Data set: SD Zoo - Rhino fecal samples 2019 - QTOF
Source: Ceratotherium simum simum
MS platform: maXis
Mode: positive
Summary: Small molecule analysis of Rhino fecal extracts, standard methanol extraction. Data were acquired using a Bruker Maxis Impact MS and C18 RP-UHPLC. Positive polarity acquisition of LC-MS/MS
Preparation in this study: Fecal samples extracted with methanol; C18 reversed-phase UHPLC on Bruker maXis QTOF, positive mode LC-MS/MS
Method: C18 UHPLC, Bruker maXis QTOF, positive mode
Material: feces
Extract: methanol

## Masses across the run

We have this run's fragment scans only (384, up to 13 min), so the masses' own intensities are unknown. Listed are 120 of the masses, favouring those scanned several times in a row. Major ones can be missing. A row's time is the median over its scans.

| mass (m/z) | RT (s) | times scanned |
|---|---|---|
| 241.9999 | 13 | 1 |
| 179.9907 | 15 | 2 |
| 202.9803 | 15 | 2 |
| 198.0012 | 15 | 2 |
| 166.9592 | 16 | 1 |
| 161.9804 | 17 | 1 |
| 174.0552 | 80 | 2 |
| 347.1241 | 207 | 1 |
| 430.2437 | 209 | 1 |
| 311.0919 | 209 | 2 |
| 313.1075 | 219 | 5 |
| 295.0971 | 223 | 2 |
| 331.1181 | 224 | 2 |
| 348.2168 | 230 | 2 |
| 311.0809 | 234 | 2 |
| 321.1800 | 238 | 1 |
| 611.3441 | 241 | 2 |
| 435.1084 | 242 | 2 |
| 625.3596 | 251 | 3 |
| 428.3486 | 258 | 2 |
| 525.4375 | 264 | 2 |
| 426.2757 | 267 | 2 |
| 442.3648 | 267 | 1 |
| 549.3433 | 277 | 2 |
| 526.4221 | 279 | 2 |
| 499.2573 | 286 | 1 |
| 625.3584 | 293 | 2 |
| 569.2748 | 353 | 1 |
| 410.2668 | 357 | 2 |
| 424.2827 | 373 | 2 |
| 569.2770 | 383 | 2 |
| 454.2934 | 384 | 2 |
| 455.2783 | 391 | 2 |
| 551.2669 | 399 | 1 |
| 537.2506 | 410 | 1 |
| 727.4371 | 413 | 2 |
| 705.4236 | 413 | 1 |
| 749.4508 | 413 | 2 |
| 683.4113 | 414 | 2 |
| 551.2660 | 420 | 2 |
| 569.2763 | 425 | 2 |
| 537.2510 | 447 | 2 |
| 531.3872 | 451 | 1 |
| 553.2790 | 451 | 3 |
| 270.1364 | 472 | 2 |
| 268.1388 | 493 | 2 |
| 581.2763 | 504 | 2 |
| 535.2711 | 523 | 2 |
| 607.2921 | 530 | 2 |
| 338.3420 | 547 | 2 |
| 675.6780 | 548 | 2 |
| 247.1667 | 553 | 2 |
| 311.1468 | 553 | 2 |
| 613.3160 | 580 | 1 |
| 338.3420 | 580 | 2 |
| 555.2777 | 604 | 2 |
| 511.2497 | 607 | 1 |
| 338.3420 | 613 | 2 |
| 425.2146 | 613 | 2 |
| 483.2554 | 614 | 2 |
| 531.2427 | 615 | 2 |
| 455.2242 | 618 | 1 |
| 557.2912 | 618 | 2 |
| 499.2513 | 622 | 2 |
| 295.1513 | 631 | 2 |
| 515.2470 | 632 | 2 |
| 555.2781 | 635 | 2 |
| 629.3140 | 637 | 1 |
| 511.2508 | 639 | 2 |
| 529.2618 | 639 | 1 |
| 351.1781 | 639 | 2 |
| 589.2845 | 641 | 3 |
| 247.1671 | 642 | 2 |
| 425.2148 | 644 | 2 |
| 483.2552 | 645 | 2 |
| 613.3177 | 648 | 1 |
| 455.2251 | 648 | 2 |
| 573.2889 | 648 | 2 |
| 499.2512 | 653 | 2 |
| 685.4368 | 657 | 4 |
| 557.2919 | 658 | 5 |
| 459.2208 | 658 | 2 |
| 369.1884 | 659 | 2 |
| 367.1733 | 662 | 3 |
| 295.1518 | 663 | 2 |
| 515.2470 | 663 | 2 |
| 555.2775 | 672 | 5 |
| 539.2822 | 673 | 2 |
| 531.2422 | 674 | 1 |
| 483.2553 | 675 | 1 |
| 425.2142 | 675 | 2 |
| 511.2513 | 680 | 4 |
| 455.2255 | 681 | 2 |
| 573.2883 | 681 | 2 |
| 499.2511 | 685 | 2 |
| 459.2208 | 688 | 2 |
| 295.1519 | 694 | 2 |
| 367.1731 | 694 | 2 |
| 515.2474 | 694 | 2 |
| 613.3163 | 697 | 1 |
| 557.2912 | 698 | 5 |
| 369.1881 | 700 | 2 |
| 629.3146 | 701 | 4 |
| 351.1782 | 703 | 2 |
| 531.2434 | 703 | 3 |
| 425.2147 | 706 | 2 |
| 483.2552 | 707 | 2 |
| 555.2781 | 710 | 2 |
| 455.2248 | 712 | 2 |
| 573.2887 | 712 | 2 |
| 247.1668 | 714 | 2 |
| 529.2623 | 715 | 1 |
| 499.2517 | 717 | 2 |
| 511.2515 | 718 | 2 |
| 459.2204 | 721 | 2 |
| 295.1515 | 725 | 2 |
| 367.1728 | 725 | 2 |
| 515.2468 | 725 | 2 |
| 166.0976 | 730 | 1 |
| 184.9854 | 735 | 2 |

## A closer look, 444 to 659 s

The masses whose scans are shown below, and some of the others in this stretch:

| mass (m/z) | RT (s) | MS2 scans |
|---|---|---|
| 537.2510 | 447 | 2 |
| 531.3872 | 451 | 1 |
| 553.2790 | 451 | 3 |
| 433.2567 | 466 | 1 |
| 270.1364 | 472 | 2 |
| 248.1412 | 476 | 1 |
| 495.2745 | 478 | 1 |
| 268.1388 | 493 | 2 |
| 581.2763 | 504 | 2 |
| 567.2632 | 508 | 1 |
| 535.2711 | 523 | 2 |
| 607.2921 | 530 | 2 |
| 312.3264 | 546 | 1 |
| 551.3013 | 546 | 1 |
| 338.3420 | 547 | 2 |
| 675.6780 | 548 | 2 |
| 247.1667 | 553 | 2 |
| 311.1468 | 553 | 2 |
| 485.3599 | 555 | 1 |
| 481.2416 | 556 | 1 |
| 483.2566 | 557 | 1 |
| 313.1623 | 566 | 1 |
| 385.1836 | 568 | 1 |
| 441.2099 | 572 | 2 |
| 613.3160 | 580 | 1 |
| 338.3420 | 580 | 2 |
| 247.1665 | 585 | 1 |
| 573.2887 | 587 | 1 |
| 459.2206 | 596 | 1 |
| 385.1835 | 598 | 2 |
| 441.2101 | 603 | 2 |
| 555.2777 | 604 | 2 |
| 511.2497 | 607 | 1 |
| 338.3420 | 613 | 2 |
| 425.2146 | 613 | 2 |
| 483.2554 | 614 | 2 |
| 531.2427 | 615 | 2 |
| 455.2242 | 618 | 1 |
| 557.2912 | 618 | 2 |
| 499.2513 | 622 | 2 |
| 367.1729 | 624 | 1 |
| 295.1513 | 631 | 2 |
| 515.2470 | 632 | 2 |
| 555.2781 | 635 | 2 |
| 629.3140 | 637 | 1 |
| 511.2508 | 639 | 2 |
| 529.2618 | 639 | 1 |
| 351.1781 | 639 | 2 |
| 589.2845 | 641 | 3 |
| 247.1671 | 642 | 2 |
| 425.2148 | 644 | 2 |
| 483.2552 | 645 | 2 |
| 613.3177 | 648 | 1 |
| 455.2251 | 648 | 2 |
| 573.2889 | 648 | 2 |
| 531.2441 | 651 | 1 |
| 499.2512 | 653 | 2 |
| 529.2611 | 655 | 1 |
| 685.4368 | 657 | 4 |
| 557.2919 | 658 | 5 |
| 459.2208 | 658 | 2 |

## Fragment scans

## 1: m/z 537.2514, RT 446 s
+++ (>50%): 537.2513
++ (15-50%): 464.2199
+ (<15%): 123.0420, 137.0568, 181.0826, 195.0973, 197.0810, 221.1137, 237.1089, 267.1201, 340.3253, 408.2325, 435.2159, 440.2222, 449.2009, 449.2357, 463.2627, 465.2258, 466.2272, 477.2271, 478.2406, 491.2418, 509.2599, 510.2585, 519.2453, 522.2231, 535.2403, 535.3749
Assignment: Fragment formulas: 465.2258 C29H29N4O2+, 464.2199 C31H30NO3+. Ion C32H33N4O4+, likely [M+H]+ of C32H32N4O4; structure open.
Structure candidates for C32H32N4O4 [M+H]+, most likely first: 0.10 C=Cc1c(C)c2cc3nc(cc4[nH]c(cc5nc(cc1[nH]2)C(C)=C5CC)c(C)c4C(=O)O)C(CCC(=O)O)=C3C; 0.06 CCC1=C(C)C2=CC3=NC(=CC4=NC(=CC5=NC(=CC1=N2)C(C)=C5)C(C)=C4CCC(=O)O)C(CCC(=O)O)=C3C; 0.84 other

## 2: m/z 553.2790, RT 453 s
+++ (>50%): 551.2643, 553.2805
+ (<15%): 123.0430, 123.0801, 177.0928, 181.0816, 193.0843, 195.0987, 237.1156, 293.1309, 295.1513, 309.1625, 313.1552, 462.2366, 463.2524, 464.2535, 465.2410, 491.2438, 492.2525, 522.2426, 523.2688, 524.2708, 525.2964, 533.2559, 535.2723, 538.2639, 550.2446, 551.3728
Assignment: Losses from the precursor: CH2O to 523.2688. Ion formula probably C30H42NaO8+. This scan alone may not settle the call.

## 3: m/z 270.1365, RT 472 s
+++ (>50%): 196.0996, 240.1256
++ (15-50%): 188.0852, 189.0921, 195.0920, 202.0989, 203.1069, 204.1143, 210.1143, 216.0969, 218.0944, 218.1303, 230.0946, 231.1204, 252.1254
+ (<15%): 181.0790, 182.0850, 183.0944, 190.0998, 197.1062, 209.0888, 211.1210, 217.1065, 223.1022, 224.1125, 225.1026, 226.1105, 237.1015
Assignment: Losses from the precursor: H2O to 252.1254, CH2O to 240.1256, C2H4O2 to 210.1143.

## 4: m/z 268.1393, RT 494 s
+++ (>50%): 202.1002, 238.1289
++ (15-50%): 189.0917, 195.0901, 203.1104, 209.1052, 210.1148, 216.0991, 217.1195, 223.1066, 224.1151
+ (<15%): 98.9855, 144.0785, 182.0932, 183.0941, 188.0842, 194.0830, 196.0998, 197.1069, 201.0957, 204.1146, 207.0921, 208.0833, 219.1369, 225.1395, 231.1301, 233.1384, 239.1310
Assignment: Losses from the precursor: CH2O to 238.1289.

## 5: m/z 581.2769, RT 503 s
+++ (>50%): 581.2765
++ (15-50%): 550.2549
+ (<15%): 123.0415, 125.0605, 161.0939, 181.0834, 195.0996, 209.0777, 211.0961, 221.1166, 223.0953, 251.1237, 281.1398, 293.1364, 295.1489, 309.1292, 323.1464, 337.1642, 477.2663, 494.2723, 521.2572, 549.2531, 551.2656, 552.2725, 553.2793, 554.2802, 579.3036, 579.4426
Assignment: Losses from the precursor: CO to 553.2793, CH2O to 551.2656, CH4O to 549.2531, C2H4O2 to 521.2572. Fragments with one fitting formula: 125.0605 C7H9O2+. Formula candidates: C28H46NaO9S+, score 0.08.

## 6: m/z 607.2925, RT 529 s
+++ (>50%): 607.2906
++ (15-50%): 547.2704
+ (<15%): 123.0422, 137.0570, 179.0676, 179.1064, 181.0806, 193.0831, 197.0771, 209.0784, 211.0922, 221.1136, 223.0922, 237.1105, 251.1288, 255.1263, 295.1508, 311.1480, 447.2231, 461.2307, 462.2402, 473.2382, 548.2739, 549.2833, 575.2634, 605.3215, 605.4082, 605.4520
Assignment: Losses from the precursor: C2H4O2 to 547.2704. Ion formula probably C36H39N4O5+. This scan alone may not settle the call.

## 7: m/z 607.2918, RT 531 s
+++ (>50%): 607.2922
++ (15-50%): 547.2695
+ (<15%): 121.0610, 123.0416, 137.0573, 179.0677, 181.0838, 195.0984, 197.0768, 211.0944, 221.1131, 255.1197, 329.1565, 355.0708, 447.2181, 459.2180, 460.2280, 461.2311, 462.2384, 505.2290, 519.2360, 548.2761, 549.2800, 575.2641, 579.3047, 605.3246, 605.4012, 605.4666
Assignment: Losses from the precursor: C2H4O2 to 547.2695, C6H10O4 to 461.2311. Ion formula probably C36H39N4O5+. This scan alone may not settle the call.

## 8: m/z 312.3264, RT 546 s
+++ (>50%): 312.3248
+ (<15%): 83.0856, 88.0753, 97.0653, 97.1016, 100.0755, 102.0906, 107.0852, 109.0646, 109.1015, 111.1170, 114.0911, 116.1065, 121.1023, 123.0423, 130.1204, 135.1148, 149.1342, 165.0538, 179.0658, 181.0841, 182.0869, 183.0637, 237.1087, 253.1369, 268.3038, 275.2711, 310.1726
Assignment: Composition C20H42NO+; not identified further. This scan alone may not settle the call.

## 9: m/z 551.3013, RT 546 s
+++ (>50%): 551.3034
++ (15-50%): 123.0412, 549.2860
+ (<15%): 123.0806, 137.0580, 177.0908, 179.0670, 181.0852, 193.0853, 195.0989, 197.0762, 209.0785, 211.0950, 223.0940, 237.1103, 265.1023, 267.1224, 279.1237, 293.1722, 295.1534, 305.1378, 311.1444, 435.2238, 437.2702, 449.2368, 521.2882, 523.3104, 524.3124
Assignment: Losses from the precursor: CH2O to 521.2882.

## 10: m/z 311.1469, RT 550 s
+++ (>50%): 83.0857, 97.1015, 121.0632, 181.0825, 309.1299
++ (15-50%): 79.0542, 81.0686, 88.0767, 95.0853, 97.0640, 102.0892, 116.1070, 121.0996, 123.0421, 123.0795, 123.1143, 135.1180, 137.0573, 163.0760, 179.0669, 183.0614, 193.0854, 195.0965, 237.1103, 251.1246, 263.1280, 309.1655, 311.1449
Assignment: Losses from the precursor: C2H4O2 to 251.1246. Ion formula probably C14H24NaO6+. This scan alone may not settle the call.

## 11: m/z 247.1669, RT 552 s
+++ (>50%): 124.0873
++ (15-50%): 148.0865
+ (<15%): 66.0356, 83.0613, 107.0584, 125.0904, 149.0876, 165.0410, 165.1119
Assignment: Fragment formulas: 148.0865 C8H10N3+, 124.0873 C6H10N3+, 83.0613 C4H7N2+. Ion formula probably C12H19N6+.

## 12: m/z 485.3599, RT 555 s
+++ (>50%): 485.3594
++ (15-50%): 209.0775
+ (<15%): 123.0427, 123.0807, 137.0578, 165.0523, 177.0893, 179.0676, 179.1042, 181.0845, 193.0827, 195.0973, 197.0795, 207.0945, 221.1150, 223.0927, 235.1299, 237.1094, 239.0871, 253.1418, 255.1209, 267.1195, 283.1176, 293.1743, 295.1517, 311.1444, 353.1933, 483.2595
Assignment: Ion formula probably C29H50NaO4+. This ion alone may not settle the call.

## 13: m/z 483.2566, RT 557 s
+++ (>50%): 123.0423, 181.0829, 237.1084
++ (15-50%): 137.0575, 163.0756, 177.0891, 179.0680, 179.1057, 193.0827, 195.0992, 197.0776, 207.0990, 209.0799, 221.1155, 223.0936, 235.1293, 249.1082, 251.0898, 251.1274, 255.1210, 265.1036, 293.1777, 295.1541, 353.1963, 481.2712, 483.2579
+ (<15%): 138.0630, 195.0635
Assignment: Ion formula probably C23H40NaO9+. This scan alone may not settle the call.

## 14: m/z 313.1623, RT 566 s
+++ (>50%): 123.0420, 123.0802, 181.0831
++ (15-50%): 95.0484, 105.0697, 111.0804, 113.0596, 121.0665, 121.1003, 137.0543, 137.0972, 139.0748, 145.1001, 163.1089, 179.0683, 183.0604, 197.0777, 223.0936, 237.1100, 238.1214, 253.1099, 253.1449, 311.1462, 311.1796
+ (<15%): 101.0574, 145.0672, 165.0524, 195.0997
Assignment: Ion C14H26NaO6+, likely [M+Na]+ of C14H26O6; structure open. This scan alone may not settle the call.

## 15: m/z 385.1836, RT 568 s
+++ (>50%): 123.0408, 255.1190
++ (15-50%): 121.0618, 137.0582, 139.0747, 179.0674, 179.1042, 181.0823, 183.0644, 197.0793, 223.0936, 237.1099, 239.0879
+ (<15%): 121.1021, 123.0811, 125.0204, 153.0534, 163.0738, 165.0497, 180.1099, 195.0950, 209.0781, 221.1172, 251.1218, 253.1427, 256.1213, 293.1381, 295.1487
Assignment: Fragment formulas: 239.0879 C10H16NaO5+, 223.0936 C10H16NaO4+, 179.1042 C9H16NaO2+, 139.0747 C8H11O2+. Ion formula probably C17H30NaO8+.

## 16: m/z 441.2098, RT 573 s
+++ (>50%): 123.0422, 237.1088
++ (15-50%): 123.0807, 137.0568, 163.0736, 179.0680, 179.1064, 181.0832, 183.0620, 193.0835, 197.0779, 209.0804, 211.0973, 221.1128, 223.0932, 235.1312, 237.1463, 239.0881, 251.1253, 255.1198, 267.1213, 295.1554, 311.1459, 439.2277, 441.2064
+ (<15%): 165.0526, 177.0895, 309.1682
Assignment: Losses from the precursor: C5H8O4 to 309.1682. Ion C20H34NaO9+, likely [M+Na]+ of C20H34O9; structure open. This scan alone may not settle the call.

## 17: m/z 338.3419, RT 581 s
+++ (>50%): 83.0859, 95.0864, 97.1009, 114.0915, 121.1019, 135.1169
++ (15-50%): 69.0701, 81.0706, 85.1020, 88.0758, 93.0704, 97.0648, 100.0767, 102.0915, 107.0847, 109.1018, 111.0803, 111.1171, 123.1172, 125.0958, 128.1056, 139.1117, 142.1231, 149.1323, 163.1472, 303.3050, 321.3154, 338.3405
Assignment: Losses from the precursor: NH3 to 321.3154, H2O + NH3 to 303.3050. Assigned product ions: 135.1169 C10H15+, 83.0859 C6H11+. Ion C22H44NO+, likely [M+H]+ of C22H43NO; structure open.

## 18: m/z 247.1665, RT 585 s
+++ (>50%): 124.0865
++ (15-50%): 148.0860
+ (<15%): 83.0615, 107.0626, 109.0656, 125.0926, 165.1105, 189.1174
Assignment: Fragments: 148.0860 C8H10N3+, 124.0865 C6H10N3+. Ion formula probably C12H19N6+.

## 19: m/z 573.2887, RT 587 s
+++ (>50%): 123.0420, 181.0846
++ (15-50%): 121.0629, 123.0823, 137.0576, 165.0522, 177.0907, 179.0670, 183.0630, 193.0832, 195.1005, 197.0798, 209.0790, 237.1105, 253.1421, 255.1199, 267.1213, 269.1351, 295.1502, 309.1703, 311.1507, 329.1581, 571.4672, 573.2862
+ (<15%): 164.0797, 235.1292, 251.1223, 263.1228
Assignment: Formula candidates: C26H46NaO12+, score 0.12.

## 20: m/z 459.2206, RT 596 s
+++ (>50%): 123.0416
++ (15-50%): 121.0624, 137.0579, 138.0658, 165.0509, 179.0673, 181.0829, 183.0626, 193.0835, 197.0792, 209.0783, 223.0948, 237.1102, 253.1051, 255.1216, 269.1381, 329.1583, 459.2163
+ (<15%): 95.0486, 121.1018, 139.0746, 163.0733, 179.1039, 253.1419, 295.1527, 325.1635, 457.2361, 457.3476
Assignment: Ion formula probably C20H36NaO10+. This ion alone may not settle the call.

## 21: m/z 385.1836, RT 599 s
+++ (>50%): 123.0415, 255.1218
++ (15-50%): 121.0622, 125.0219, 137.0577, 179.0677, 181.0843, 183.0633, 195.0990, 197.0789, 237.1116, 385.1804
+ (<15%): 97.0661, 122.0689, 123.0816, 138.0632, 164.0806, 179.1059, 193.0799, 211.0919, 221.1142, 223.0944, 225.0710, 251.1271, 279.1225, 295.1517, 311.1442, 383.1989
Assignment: Assigned ions: 311.1442 C14H24NaO6+, 223.0944 C10H16NaO4+, 221.1142 C11H18NaO3+, 125.0219 C4H6NaO3+, 123.0816 C8H11O+, 97.0661 C6H9O+. Ion formula probably C17H30NaO8+.

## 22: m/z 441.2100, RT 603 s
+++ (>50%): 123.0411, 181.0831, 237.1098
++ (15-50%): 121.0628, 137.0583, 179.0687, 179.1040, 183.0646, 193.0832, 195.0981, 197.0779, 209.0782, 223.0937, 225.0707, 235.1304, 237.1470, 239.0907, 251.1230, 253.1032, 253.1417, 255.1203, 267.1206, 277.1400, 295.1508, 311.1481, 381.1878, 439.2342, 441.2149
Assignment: Losses from the precursor: C2H4O2 to 381.1878. Ion C20H34NaO9+, likely [M+Na]+ of C20H34O9; structure open. This scan alone may not settle the call.

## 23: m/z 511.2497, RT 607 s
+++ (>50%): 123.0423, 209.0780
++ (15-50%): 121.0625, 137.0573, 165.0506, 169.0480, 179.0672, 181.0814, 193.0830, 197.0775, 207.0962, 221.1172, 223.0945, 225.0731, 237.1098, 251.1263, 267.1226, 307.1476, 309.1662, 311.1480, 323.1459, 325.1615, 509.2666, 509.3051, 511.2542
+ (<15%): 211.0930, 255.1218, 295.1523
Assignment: Ion formula probably C22H35N6O8+. This spectrum alone may not be enough to confirm it.
Structure candidates for C22H34N6O8 [M+H]+, most likely first: 0.39 CC(NC(=O)C1CCCN1C(=O)CNC(=O)C1CC(O)CN1C(=O)C1CCCN1C(=O)CN)C(=O)O; 0.61 other

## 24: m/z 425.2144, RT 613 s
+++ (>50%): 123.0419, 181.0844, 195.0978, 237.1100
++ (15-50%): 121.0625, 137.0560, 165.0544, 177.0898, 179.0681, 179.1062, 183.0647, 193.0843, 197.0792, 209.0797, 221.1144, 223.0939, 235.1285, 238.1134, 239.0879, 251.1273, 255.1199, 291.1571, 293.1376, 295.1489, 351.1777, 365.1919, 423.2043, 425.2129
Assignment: Losses from the precursor: C2H4O2 to 365.1919. Fragment formulas: 223.0939 C10H16NaO4+, 221.1144 C11H18NaO3+. Ion C20H34NaO8+, likely [M+Na]+ of C20H34O8; structure open.

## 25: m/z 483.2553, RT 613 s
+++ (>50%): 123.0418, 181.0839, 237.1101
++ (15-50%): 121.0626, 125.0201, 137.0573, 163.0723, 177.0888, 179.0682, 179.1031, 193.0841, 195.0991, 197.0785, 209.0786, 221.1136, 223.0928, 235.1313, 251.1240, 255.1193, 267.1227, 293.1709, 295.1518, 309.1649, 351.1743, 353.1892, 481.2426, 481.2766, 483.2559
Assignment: Ion formula probably C23H40NaO9+. This scan alone may not settle the call.

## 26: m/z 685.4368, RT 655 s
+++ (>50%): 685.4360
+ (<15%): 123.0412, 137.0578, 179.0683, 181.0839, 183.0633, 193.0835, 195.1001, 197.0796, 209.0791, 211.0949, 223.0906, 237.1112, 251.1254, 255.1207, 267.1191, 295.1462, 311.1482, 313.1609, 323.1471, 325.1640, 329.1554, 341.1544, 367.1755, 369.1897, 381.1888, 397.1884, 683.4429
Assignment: Ion formula probably C42H63NaO4P+. This ion alone may not settle the call.

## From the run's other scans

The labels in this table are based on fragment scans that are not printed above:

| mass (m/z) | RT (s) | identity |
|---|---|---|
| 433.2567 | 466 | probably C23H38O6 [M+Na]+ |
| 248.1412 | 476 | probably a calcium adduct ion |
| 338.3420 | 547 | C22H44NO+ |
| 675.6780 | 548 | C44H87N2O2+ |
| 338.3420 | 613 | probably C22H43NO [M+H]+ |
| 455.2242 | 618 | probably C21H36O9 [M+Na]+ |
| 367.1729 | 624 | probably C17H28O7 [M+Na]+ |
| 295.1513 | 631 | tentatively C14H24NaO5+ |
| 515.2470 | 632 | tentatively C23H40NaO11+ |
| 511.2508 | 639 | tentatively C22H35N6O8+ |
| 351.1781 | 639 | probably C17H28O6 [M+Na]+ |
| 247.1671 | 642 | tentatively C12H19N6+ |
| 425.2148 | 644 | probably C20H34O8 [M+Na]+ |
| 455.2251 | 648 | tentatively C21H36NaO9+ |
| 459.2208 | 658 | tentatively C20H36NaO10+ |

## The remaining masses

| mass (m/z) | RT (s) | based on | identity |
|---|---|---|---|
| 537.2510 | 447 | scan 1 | probably C32H32N4O4 [M+H]+ |
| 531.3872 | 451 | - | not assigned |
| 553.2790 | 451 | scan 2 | tentatively C30H42NaO8+ |
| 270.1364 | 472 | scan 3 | not assigned |
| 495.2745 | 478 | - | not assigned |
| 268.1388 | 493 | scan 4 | not assigned |
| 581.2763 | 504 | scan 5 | not assigned |
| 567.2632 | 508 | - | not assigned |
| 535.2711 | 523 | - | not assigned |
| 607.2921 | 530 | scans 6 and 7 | tentatively C36H39N4O5+ |
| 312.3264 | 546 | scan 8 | probably C20H42NO+ |
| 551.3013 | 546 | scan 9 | not assigned |
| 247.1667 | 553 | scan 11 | tentatively C12H19N6+ |
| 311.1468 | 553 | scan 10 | tentatively C14H24NaO6+ |
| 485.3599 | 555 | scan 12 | tentatively C29H50NaO4+ |
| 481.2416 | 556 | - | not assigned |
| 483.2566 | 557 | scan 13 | tentatively C23H40NaO9+ |
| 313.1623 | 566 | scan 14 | probably C14H26O6 [M+Na]+ |
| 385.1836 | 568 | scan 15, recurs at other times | tentatively C17H30NaO8+ (perhaps background, or a peak's tail) |
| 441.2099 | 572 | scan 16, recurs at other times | probably C20H34O9 [M+Na]+ (perhaps background, or a peak's tail) |
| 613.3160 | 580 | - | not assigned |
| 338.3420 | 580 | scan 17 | probably C22H43NO [M+H]+ |
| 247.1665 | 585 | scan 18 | tentatively C12H19N6+ |
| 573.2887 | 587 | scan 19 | not assigned |
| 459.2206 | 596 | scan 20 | tentatively C20H36NaO10+ |
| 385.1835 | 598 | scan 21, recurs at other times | tentatively C17H30NaO8+ (perhaps background, or a peak's tail) |
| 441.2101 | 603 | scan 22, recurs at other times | probably C20H34O9 [M+Na]+ (perhaps background, or a peak's tail) |
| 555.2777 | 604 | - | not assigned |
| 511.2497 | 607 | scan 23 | tentatively C22H35N6O8+ |
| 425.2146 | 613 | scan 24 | probably C20H34O8 [M+Na]+ |
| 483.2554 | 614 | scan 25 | tentatively C23H40NaO9+ |
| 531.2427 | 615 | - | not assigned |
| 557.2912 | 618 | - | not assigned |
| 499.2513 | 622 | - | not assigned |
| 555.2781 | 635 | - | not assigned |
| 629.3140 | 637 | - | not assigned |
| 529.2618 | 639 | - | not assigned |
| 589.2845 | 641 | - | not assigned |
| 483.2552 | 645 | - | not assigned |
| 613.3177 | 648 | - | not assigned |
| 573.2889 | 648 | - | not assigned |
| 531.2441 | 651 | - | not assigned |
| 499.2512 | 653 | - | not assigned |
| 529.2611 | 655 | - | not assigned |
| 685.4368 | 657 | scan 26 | tentatively C42H63NaO4P+ |
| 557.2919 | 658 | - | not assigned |